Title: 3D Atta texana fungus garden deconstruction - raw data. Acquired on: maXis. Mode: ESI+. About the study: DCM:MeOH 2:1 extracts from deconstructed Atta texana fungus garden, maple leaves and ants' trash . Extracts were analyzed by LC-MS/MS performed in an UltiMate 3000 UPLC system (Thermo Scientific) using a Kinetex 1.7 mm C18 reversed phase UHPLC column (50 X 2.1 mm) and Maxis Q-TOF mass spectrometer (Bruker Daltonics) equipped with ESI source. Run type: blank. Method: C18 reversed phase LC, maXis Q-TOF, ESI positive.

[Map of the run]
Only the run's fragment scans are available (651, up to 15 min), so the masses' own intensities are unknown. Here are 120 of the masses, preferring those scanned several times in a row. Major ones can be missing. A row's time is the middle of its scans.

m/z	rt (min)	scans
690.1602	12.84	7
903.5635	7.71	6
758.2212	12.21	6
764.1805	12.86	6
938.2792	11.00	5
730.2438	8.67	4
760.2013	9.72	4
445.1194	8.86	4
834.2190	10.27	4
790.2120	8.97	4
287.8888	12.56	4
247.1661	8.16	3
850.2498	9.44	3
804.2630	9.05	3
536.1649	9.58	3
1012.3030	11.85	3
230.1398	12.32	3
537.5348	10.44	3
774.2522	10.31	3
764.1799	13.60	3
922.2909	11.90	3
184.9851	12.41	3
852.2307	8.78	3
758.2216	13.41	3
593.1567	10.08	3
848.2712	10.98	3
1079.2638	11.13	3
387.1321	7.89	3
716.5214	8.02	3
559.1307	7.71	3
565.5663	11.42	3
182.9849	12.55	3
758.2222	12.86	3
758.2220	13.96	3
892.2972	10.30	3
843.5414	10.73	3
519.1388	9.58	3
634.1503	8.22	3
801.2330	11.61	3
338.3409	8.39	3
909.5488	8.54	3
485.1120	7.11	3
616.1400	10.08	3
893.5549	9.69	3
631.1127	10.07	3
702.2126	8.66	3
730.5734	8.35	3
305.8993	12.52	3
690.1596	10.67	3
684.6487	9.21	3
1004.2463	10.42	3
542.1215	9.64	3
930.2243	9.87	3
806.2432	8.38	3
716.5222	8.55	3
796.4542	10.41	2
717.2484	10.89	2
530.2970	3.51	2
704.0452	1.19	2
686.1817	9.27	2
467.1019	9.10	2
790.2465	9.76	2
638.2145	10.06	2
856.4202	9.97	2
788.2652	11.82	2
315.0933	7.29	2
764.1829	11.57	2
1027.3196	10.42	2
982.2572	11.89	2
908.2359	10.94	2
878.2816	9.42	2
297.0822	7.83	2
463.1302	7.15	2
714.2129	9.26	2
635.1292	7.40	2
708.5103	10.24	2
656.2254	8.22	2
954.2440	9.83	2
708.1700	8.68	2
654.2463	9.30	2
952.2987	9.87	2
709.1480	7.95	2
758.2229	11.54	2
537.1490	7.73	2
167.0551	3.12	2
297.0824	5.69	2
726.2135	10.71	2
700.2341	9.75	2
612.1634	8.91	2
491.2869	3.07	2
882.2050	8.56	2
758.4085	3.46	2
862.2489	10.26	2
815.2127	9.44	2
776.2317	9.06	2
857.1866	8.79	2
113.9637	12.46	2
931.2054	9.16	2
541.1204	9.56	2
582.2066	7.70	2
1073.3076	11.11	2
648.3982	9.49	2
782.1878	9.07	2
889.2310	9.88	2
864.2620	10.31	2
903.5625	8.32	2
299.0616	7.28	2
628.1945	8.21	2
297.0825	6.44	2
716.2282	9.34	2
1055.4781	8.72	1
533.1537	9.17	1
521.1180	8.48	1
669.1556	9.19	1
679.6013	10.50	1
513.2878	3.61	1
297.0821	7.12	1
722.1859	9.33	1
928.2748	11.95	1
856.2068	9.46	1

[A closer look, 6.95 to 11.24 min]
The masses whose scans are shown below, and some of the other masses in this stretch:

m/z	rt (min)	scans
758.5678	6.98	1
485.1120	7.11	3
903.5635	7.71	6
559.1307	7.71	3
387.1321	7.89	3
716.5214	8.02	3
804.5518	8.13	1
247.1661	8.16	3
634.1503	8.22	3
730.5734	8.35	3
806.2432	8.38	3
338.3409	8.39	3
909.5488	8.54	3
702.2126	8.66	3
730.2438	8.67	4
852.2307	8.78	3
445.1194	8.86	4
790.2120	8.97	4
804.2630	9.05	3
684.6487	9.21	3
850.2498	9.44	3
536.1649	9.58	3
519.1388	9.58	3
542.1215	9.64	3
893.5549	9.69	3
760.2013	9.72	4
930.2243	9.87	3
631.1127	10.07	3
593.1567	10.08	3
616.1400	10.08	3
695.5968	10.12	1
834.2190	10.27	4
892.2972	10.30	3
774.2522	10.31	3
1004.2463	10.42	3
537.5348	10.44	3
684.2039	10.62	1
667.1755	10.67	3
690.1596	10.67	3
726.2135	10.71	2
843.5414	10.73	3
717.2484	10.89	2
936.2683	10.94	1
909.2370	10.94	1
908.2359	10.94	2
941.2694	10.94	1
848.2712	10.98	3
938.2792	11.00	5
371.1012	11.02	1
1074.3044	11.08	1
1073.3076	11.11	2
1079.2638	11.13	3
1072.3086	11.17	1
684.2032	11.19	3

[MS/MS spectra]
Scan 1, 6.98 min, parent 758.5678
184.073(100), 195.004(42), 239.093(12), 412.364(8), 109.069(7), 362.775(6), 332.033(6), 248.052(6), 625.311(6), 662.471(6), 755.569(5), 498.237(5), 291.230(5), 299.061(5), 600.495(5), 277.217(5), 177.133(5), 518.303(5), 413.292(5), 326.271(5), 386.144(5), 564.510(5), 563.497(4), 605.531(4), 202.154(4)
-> [M+H]+ of PC 34:2, C42H80NO8P (rule-based lipid annotation). Only the total of carbons and double bonds is known.
Assigned peaks: m/z 184.073 C5H15NO4P+; m/z 195.004 C5H8O6P+; m/z 239.093 C15H13NO2+•; m/z 248.052 C5H15NO8P+; m/z 277.217 C18H29O2+; m/z 291.230 C19H31O2+; m/z 564.510 C32H71NO4P+

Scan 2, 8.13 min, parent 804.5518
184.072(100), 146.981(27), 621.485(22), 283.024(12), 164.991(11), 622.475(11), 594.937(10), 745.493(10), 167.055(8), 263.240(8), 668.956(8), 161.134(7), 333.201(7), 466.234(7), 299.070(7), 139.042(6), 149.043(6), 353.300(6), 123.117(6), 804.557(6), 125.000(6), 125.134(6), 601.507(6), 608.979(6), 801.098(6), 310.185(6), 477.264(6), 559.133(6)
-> [M+H]+ of PC 38:7, C46H78NO8P. Confidence 0.92.
Assigned peaks: m/z 123.117 C9H15+; m/z 125.000 C2H6O4P+; m/z 466.234 C24H37NO6P+; m/z 804.557 C46H79NO8P+ (precursor)

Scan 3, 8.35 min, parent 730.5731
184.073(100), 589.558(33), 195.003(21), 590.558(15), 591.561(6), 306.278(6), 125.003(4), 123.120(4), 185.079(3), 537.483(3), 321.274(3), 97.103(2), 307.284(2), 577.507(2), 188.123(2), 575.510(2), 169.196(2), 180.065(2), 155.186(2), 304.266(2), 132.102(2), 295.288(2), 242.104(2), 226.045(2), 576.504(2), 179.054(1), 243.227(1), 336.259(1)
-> The ion is C41H81NO7P+. Confidence 0.99. Likely class: Glycerophospholipids.
Assigned peaks: m/z 184.073 C5H15NO4P+; m/z 306.278 C20H36NO+; m/z 589.558 C39H73O3+

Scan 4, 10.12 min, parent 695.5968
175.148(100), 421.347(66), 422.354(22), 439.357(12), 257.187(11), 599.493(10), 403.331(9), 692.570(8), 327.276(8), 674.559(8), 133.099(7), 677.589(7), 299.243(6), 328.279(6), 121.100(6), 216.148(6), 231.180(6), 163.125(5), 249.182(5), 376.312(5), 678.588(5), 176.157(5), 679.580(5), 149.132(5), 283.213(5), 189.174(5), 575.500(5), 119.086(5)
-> The ion is C46H79O4+. Confidence 0.97.
Assigned peaks: m/z 119.086 C9H11+; m/z 149.132 C11H17+; m/z 175.148 C13H19+; m/z 421.347 C30H45O+; m/z 422.354 C30H46O+•; m/z 439.357 C30H47O2+; m/z 575.500 C37H67O4+; m/z 677.589 C46H77O3+

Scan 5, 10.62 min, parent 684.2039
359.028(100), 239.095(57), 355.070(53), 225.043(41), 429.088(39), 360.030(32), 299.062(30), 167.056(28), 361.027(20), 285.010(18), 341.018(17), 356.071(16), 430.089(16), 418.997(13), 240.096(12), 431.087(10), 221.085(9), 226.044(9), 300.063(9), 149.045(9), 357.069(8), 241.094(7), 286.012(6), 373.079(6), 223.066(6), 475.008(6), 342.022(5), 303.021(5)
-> Likely siloxane background ion. Confidence 0.95.

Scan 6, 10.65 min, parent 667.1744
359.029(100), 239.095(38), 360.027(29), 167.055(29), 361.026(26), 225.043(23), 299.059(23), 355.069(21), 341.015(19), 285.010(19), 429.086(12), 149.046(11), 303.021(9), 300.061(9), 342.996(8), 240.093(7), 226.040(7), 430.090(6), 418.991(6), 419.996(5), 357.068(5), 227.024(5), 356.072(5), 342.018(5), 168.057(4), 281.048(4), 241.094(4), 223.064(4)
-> Likely siloxane background ion. Confidence 0.95.

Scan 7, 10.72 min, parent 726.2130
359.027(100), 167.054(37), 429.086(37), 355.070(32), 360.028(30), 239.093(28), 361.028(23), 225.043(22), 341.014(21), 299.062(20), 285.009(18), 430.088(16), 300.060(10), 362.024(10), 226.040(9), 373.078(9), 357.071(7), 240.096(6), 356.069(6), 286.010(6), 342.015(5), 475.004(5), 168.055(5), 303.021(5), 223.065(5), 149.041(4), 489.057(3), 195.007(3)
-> Likely siloxane background ion. Confidence 0.95.

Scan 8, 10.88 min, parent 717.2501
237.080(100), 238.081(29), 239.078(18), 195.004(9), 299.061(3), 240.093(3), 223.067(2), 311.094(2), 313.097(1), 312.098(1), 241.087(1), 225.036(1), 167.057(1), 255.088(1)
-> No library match. Formula candidates: C35H45N2O10S2+, score 0.09.

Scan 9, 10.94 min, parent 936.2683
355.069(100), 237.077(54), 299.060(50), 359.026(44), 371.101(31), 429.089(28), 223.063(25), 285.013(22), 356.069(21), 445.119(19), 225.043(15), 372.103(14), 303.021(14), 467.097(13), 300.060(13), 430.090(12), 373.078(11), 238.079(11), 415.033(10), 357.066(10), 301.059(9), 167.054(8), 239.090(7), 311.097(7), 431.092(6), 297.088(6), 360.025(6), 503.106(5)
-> Likely siloxane background ion. Confidence 0.95.

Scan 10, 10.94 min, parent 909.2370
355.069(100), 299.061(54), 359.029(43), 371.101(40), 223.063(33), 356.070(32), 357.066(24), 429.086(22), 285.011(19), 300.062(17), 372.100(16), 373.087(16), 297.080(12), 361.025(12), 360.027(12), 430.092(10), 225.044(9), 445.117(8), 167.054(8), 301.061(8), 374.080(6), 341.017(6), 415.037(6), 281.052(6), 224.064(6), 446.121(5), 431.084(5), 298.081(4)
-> Likely siloxane background ion. Confidence 0.95.

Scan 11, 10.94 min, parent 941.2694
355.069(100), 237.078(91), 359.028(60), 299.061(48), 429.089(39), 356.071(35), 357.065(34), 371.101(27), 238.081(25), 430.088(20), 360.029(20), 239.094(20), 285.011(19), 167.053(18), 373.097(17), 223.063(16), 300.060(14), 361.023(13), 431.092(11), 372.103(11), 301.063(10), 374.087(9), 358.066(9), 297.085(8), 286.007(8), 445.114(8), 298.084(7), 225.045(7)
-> Likely siloxane background ion. Confidence 0.95.

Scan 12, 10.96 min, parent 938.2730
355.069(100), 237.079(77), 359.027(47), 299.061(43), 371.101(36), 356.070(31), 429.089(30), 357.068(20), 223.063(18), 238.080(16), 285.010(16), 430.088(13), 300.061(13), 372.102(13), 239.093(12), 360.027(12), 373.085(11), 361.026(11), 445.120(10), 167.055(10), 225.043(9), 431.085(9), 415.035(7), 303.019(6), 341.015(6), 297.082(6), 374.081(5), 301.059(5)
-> Likely siloxane background ion. Confidence 0.95.

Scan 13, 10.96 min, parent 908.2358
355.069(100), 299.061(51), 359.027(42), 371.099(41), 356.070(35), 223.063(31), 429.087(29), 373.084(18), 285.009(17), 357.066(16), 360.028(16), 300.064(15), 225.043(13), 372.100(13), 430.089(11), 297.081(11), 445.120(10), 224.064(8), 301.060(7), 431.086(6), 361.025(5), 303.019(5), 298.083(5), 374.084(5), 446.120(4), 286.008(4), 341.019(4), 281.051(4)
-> Likely siloxane background ion. Confidence 0.95.

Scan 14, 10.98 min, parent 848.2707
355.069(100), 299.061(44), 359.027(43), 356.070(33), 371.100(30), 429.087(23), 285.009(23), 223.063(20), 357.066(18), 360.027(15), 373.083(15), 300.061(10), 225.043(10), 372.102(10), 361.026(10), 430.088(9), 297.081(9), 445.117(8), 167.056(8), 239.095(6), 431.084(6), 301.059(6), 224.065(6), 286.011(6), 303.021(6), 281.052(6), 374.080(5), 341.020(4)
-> Likely siloxane background ion. Confidence 0.95.

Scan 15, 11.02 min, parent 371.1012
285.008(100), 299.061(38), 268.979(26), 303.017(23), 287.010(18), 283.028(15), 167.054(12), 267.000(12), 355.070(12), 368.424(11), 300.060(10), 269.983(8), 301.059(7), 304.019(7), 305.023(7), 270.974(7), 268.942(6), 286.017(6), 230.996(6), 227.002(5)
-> Likely siloxane background ion. Confidence 0.95.

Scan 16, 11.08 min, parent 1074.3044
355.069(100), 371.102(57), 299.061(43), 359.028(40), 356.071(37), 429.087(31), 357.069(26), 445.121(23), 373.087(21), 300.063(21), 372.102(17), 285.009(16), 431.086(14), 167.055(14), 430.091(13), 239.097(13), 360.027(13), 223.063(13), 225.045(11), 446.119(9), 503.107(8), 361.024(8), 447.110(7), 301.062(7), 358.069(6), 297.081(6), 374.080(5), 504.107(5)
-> Likely siloxane background ion. Confidence 0.95.

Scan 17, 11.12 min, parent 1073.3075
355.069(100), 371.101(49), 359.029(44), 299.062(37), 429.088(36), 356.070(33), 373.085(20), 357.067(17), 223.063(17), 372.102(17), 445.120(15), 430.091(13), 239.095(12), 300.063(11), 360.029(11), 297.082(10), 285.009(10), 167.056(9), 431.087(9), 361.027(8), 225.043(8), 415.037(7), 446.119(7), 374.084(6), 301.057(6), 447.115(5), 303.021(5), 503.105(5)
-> Likely siloxane background ion. Confidence 0.95.

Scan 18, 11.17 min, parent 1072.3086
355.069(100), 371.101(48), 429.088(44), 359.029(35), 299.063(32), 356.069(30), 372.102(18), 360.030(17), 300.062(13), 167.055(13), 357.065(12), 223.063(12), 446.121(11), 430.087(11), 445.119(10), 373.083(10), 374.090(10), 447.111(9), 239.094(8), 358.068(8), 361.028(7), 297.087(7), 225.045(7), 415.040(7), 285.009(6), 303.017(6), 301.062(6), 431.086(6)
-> Likely siloxane background ion. Confidence 0.95.

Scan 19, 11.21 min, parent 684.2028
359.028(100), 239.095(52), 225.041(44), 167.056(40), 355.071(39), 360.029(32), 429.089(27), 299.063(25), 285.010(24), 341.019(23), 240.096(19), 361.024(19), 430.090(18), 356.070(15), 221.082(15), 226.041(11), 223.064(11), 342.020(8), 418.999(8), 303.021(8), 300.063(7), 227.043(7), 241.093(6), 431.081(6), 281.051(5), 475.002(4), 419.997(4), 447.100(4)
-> Likely siloxane background ion. Confidence 0.95.

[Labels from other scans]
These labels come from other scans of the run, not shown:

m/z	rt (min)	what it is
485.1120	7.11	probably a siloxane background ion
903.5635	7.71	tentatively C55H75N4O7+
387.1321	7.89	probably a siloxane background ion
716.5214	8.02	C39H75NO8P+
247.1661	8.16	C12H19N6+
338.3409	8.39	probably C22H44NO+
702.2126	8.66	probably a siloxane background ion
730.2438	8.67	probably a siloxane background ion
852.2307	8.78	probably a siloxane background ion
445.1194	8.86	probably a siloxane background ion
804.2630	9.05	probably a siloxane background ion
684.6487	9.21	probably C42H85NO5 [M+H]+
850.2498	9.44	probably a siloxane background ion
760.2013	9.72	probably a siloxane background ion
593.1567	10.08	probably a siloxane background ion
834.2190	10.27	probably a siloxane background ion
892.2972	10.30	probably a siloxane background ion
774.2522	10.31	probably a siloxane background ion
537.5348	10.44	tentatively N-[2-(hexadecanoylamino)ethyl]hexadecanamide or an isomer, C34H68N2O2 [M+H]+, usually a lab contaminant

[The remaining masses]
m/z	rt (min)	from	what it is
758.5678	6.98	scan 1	PC 34:2, C42H80NO8P [M+H]+
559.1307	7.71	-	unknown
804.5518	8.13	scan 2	PC 38:7, C46H78NO8P [M+H]+
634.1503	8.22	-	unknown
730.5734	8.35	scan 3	C41H81NO7P+
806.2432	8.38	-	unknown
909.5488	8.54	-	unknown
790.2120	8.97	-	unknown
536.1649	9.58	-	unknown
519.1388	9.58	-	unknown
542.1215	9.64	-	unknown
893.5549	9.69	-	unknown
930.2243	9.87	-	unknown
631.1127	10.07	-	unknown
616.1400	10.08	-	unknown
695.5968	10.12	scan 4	C46H79O4+
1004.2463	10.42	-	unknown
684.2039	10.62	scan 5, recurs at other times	probably a siloxane background ion (perhaps background, or a peak's tail)
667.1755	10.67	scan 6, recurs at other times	probably a siloxane background ion (perhaps background, or a peak's tail)
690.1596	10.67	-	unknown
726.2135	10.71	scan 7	probably a siloxane background ion
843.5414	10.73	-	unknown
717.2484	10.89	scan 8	unknown
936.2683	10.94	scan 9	probably a siloxane background ion
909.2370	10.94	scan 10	probably a siloxane background ion
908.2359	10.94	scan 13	probably a siloxane background ion
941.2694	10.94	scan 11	probably a siloxane background ion
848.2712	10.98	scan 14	probably a siloxane background ion
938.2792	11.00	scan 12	probably a siloxane background ion
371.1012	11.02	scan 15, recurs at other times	probably a siloxane background ion (perhaps background, or a peak's tail)
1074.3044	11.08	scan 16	probably a siloxane background ion
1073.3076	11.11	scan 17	probably a siloxane background ion
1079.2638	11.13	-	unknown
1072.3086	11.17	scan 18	probably a siloxane background ion
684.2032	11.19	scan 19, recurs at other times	probably a siloxane background ion (perhaps background, or a peak's tail)